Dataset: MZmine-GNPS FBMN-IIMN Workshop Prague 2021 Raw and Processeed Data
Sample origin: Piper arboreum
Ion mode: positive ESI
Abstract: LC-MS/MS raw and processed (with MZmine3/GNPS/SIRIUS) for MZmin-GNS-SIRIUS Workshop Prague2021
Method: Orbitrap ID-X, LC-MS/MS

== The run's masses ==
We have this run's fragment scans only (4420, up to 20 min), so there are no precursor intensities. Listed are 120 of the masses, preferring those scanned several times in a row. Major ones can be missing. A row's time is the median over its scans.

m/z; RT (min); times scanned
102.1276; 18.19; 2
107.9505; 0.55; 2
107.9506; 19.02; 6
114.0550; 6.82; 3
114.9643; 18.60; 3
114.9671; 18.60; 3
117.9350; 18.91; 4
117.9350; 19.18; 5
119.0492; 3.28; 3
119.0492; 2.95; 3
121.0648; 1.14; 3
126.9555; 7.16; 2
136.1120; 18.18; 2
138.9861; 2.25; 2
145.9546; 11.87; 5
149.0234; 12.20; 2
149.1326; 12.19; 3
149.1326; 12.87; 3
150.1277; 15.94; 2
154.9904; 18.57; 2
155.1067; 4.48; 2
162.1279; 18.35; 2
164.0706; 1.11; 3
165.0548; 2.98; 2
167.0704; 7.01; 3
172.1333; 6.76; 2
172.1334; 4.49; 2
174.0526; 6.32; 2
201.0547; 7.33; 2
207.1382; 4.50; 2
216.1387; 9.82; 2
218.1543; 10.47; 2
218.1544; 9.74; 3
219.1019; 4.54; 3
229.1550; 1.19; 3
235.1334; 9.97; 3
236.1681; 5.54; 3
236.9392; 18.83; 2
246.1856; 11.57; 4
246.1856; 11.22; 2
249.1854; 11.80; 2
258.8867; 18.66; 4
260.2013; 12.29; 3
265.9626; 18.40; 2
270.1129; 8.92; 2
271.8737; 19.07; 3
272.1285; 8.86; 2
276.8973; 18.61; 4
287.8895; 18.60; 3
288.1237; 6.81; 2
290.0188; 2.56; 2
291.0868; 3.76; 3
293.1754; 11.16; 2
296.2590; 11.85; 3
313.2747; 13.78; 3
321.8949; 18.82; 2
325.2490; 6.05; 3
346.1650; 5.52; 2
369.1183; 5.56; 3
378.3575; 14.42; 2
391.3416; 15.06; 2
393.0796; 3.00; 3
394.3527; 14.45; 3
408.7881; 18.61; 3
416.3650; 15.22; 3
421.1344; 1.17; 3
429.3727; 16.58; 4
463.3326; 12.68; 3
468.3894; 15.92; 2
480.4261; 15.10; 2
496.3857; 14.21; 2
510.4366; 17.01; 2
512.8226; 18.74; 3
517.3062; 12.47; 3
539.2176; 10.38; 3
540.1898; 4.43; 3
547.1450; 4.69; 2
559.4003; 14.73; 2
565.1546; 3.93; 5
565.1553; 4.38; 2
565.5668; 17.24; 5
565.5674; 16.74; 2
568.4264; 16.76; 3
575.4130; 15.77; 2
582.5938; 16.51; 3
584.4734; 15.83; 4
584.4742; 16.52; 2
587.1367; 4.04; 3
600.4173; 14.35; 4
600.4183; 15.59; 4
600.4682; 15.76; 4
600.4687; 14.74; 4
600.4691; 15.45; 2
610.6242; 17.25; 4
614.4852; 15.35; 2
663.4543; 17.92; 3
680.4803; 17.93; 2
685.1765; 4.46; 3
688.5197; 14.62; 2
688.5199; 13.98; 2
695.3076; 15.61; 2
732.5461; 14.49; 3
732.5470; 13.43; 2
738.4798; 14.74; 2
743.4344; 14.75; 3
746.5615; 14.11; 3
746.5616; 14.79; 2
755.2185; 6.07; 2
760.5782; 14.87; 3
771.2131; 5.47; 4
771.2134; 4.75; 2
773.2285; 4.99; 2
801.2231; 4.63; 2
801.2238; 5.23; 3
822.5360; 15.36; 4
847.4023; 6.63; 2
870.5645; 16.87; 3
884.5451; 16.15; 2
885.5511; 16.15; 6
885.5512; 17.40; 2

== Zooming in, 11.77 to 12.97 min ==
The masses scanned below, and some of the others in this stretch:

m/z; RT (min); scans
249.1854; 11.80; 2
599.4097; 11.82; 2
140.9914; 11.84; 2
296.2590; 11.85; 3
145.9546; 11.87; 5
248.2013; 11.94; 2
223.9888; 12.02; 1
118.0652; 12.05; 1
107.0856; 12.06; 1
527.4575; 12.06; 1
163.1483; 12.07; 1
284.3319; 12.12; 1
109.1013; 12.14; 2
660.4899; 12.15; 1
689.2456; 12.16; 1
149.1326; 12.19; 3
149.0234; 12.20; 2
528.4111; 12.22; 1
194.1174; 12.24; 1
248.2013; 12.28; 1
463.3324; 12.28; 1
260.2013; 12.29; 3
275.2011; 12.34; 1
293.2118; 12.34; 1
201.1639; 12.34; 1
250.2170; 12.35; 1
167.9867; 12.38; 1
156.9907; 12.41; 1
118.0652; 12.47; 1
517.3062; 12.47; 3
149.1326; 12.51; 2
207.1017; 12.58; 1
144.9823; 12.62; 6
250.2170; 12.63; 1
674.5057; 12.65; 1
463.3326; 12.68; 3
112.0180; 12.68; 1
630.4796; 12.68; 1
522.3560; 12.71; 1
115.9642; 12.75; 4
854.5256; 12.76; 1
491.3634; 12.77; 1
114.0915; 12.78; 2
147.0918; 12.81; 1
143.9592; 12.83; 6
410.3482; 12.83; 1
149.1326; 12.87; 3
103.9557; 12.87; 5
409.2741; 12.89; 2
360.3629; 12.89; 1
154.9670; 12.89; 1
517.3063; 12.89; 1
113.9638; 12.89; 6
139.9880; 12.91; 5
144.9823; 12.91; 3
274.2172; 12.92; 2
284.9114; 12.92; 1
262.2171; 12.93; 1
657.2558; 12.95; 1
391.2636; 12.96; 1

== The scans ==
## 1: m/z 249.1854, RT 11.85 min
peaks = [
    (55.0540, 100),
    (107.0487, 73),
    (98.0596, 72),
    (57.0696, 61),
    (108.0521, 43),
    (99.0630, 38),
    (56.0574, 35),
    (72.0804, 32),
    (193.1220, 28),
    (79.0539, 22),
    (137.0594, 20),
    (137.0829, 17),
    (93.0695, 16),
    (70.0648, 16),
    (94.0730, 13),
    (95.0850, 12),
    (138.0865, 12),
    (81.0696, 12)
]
Neutral losses: C4H8 to 193.1220. Fragments with one fitting formula: 107.0487 C7H7O+, 95.0850 C7H11+, 93.0695 C7H9+, 81.0696 C6H9+, 79.0539 C6H7+, 72.0804 C4H10N+, 70.0648 C4H8N+, 57.0696 C4H9+, 55.0540 C4H7+. Commonly read as 70.0648 (proline immonium), though other structures fit.

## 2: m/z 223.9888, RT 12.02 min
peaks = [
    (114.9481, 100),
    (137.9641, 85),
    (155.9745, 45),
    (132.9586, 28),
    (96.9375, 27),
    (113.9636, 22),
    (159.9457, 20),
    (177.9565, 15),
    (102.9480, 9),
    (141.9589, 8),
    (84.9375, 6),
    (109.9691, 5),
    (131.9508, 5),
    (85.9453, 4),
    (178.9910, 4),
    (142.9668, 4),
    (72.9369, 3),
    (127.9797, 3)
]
Likely inorganic or metal-containing ion.

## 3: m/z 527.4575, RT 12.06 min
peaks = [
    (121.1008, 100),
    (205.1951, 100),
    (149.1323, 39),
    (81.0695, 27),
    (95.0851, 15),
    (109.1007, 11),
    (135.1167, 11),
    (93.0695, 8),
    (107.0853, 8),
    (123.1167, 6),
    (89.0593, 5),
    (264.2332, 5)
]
Ion formula probably C34H59N2O2+.
Assigned peaks: 205.1951 C15H25+ | 149.1323 C11H17+ | 135.1167 C10H15+ | 123.1167 C9H15+ | 121.1008 C9H13+ | 109.1007 C8H13+ | 107.0853 C8H11+ | 95.0851 C7H11+ | 93.0695 C7H9+ | 81.0695 C6H9+
Chance of each structure for C17H29NO [2M+H]+: CC(=O)NC1(C)CCC(C(C)=CC=CC(C)C)CC1: 0.06 | CC(=O)NC12CCCC(C)(CCC3C1CC3(C)C)C2: 0.04 | none of these: 0.90

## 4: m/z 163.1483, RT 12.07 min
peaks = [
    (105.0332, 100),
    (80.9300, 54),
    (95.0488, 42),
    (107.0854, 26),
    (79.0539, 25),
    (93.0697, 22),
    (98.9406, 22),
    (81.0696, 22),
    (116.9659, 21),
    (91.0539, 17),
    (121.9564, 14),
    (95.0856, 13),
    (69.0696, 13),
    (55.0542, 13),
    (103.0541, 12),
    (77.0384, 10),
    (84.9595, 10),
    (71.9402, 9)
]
Ion formula probably C12H19+. Some main peaks are unassigned, so the spectrum may be mixed.

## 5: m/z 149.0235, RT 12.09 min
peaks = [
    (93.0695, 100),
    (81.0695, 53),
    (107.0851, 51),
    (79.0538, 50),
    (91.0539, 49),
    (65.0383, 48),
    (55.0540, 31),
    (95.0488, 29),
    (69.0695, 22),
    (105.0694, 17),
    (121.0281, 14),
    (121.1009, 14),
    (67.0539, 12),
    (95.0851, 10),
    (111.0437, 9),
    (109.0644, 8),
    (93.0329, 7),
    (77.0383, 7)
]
Ion formula probably C8H5O3+. Some main peaks are unassigned, so the spectrum may be mixed.

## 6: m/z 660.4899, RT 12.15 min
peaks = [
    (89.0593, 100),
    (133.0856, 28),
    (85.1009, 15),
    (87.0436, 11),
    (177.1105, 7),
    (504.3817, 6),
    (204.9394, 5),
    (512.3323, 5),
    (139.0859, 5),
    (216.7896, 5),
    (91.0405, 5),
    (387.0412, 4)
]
Tentatively CCCCCCCCCCOCCOCCOCCOCCOCCOCCOCCOCCOCCOCCOCCO or a related isomer (C32H66O12, [M+NH4]+). Likely class: Organooxygen compounds.
Assigned peaks: 133.0856 C6H13O3+ | 89.0593 C4H9O2+ | 87.0436 C4H7O2+ | 85.1009 C6H13+

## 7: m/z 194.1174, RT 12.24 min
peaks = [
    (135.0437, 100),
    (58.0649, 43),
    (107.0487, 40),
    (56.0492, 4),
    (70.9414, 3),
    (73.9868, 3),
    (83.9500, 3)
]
Tentatively (4-carboxyphenyl)methyl-trimethylazanium, C[N+](C)(C)Cc1ccc(C(=O)O)cc1 or a related isomer (C11H16NO2, [M]+).
Assigned peaks: 135.0437 C8H7O2+ loss of C3H9N | 107.0487 C7H7O+ loss of C4H9NO | 58.0649 C3H8N+ | 56.0492 C3H6N+
Chance of each structure for C11H16NO2 [M]+: (4-carboxyphenyl)methyl-trimethylazanium, C[N+](C)(C)Cc1ccc(C(=O)O)cc1: 0.35 | (3-carboxyphenyl)methyl-trimethylazanium, C[N+](C)(C)Cc1cccc(C(=O)O)c1: 0.06 | none of these: 0.59

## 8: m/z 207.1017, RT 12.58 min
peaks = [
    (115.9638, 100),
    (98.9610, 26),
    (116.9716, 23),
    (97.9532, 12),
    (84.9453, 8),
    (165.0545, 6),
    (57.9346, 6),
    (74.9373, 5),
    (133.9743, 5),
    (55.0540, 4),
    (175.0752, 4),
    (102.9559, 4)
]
Ion formula probably C12H15O3+. The call may need more than this one scan. Some main peaks are unassigned, so the spectrum may be mixed.

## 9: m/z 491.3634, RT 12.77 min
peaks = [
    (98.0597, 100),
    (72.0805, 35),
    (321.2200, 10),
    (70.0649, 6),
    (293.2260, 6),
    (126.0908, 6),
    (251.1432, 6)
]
Ion formula probably C32H47N2O2+.
Assigned peaks: 321.2200 C23H29O+ | 293.2260 C22H29+ | 251.1432 C18H19O+ | 126.0908 C7H12NO+ | 98.0597 C5H8NO+ | 72.0805 C4H10N+ | 70.0649 C4H8N+

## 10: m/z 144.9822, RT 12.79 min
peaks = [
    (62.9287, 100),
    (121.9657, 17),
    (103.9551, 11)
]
Likely inorganic or metal-containing ion.

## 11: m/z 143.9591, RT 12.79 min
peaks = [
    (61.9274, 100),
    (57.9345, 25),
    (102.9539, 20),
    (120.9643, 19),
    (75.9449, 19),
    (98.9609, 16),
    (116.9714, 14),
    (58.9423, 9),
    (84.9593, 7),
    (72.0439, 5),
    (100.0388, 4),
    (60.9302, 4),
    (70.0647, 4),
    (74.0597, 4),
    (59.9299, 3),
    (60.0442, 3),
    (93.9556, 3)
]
Likely inorganic or metal-containing ion.

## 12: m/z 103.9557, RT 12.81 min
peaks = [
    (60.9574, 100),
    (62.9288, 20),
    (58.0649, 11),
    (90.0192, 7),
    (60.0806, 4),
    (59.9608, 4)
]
Likely inorganic or metal-containing ion.

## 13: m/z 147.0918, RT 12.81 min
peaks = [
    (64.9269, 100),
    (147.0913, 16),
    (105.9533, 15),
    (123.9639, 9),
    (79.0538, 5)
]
Ion formula C9H11N2+; adduct and structure open. A better scan would help confirm this. Some main peaks are unassigned, so the spectrum may be mixed.

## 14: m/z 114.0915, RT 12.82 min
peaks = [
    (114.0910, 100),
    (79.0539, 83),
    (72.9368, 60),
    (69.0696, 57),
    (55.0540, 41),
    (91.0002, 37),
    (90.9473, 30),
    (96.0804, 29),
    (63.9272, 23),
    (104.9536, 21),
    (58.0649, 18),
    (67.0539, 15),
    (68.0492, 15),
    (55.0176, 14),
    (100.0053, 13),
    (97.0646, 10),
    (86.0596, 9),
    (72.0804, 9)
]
Likely formula C6H11NO ([M+H]+, ion C6H12NO+).
Assigned peaks: 114.0910 C6H12NO+ precursor | 97.0646 C6H9O+ loss of NH3 | 96.0804 C6H10N+ loss of H2O | 86.0596 C4H8NO+ loss of C2H4 | 79.0539 C6H7+ loss of H2O + NH3 | 72.0804 C4H10N+ loss of C2H2O | 69.0696 C5H9+ loss of CH3NO | 68.0492 C4H6N+ loss of C2H6O | 67.0539 C5H7+ loss of CH5NO | 58.0649 C3H8N+ loss of C3H4O | 55.0540 C4H7+ loss of C2H5NO | 55.0176 C3H3O+ loss of C3H9N
Chance of each structure: Caprolactam, OC1=NCCCCC1 as [M+H]+: 0.12 | Aminocaproic acid, NCCCCCC(=O)O as [M+H-H2O]+: 0.04 | Leucine, CC(C)CC(N)C(=O)O as [M+H-H2O]+: 0.04 | 3-iminohexan-2-one, CCCC(=N)C(C)=O as [M+H]+: 0.03 | none of these: 0.77

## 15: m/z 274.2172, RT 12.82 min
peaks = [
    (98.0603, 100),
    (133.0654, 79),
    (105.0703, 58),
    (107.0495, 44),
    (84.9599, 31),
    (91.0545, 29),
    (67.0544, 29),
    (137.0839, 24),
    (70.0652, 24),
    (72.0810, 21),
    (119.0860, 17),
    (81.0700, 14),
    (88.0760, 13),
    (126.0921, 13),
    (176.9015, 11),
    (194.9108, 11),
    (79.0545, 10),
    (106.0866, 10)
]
Tentatively the lipid FA 14:4 amide of pyrrolidine (C18H27NO, [M+H]+).
Assigned peaks: 137.0839 C8H11NO+• | 133.0654 C9H9O+ | 119.0860 C9H11+ | 107.0495 C7H7O+ | 105.0703 C8H9+ | 98.0603 C5H8NO+ | 91.0545 C7H7+ | 88.0760 C4H10NO+ | 81.0700 C6H9+ | 79.0545 C6H7+ | 72.0810 C4H10N+ | 70.0652 C4H8N+ | 67.0544 C5H7+

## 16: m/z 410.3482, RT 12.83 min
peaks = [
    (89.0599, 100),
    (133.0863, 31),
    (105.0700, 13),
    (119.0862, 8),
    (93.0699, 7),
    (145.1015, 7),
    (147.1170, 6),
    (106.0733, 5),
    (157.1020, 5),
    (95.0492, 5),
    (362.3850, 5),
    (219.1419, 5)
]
Fragments with one fitting formula: 147.1170 C11H15+, 105.0700 C8H9+, 93.0699 C7H9+, 89.0599 C4H9O2+. Commonly read as 89.0599 (polyethylene glycol unit), though other structures fit.

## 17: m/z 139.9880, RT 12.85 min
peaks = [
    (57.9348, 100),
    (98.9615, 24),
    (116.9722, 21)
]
Likely inorganic or metal-containing ion.

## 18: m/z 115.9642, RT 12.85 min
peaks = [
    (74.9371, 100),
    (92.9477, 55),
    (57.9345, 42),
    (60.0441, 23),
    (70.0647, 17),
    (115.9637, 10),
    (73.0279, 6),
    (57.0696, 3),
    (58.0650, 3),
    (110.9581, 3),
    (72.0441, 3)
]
Reads as nickel adduct ion (NiC2H4NO+).

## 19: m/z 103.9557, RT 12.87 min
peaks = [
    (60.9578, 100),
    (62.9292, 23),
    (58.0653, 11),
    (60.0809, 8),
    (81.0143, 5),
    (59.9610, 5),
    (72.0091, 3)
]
Likely inorganic or metal-containing ion.

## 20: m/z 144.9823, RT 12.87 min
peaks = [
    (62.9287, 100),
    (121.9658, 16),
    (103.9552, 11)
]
Likely inorganic or metal-containing ion.

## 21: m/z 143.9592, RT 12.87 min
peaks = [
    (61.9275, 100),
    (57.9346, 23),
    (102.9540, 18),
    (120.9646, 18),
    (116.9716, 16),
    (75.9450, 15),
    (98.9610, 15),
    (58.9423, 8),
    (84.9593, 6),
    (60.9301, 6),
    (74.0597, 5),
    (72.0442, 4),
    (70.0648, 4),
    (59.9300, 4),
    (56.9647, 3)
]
Likely inorganic or metal-containing ion.

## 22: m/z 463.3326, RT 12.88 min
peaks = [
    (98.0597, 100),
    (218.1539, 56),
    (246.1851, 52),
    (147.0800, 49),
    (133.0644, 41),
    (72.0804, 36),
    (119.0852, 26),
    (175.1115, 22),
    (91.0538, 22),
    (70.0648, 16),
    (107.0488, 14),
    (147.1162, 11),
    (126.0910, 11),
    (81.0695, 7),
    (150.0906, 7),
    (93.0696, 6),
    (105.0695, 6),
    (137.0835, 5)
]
Formula candidates: C30H43N2O2+ 0.65. Assuming C30H43N2O2+: peaks explained: 246.1851 C16H24NO+, 218.1539 C14H20NO+, 175.1115 C12H15O+, 150.0906 C9H12NO+, 147.1162 C11H15+, 147.0800 C10H11O+, 133.0644 C9H9O+, 126.0910 C7H12NO+, 119.0852 C9H11+, 107.0488 C7H7O+, 105.0695 C8H9+, 98.0597 C5H8NO+, 93.0696 C7H9+, 91.0538 C7H7+, 81.0695 C6H9+, 72.0804 C4H10N+, 70.0648 C4H8N+.

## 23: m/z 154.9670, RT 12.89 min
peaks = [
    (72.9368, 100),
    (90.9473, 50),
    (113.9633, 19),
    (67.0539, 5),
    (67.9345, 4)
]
Likely inorganic or metal-containing ion.

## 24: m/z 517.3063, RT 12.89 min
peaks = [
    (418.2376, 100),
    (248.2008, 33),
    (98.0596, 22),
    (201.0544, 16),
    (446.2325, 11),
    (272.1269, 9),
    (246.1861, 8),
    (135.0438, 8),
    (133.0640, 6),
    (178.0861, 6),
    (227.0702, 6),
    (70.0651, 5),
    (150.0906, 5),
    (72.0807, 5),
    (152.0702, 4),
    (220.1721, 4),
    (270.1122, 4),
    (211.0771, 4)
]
Formula candidates: C32H41N2O4+ 0.38. Fragments with one fitting formula: 98.0596 C5H8NO+, 70.0651 C4H8N+.

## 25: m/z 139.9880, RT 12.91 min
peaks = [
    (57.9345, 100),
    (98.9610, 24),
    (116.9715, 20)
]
Likely inorganic or metal-containing ion.

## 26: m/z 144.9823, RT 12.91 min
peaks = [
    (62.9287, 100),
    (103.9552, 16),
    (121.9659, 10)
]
Likely inorganic or metal-containing ion.

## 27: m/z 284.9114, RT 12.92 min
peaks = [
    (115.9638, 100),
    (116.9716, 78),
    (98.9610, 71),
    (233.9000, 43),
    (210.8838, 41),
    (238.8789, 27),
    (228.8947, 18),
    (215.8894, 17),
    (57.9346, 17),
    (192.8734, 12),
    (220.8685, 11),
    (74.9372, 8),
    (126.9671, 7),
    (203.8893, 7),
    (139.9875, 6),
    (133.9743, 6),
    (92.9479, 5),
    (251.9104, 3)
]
Likely inorganic or metal-containing ion.

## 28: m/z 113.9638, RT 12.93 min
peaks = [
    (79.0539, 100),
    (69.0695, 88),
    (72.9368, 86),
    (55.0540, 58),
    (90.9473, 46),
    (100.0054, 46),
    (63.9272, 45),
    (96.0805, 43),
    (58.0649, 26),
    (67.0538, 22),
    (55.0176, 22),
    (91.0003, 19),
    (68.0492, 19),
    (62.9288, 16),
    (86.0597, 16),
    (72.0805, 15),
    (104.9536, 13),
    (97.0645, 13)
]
Not annotated.

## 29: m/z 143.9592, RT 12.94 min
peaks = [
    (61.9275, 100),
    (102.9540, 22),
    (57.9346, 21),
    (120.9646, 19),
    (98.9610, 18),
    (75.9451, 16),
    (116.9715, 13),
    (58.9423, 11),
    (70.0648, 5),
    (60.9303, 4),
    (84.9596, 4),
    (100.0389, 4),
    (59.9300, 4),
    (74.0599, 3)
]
Likely inorganic or metal-containing ion.

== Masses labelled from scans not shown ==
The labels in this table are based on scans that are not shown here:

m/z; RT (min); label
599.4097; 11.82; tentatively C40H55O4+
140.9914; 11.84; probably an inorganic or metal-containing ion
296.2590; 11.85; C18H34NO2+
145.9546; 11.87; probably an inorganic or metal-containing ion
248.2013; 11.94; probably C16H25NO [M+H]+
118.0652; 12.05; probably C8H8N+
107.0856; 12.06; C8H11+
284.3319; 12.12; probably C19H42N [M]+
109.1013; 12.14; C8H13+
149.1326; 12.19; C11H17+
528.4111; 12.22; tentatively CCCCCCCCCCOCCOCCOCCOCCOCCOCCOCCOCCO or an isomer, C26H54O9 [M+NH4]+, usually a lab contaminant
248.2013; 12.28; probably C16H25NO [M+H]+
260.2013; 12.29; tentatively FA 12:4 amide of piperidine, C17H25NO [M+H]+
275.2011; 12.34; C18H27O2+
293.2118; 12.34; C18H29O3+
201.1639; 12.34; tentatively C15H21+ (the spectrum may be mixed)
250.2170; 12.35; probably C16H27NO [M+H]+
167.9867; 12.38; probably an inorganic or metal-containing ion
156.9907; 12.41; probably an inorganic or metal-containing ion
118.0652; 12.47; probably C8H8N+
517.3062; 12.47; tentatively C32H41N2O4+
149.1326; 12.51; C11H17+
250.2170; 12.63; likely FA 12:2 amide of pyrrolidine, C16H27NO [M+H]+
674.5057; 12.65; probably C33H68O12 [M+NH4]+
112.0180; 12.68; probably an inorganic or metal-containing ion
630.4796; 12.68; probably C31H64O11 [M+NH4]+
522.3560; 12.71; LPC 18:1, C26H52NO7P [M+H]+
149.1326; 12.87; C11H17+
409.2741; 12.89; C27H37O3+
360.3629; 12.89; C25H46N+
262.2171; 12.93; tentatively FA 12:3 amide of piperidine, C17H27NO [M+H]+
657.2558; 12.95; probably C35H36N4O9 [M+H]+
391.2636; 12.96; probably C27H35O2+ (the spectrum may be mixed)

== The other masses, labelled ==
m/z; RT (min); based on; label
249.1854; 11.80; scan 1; no label
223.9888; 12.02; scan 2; probably an inorganic or metal-containing ion
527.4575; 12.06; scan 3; tentatively C34H59N2O2+
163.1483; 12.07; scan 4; tentatively C12H19+ (the spectrum may be mixed)
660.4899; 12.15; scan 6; tentatively CCCCCCCCCCOCCOCCOCCOCCOCCOCCOCCOCCOCCOCCOCCO or an isomer, C32H66O12 [M+NH4]+, usually a lab contaminant
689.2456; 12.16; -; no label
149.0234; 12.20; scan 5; tentatively C8H5O3+ (the spectrum may be mixed)
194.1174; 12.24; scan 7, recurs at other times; tentatively (4-carboxyphenyl)methyl-trimethylazanium or an isomer, C11H16NO2 [M]+, usually a lab contaminant (perhaps background, or a peak's tail)
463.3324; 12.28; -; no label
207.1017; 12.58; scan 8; tentatively C12H15O3+ (the spectrum may be mixed)
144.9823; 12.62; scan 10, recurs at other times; probably an inorganic or metal-containing ion (perhaps background, or a peak's tail)
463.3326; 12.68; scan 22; no label
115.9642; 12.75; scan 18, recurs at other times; probably a nickel adduct ion (perhaps background, or a peak's tail)
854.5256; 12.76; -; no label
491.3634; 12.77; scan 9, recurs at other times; tentatively C32H47N2O2+ (perhaps background, or a peak's tail)
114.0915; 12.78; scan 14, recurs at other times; probably C6H11NO [M+H]+ (perhaps background, or a peak's tail)
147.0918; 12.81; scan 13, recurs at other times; probably C9H11N2+ (the spectrum may be mixed) (perhaps background, or a peak's tail)
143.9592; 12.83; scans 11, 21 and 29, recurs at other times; probably an inorganic or metal-containing ion (perhaps background, or a peak's tail)
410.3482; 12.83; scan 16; no label
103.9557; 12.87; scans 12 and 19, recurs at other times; probably an inorganic or metal-containing ion (perhaps background, or a peak's tail)
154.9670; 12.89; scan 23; probably an inorganic or metal-containing ion
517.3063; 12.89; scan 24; no label
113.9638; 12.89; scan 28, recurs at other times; no label (perhaps background, or a peak's tail)
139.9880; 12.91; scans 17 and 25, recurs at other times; probably an inorganic or metal-containing ion (perhaps background, or a peak's tail)
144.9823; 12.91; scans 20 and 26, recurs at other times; probably an inorganic or metal-containing ion (perhaps background, or a peak's tail)
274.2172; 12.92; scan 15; tentatively FA 14:4 amide of pyrrolidine, C18H27NO [M+H]+
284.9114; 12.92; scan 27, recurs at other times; probably an inorganic or metal-containing ion (perhaps background, or a peak's tail)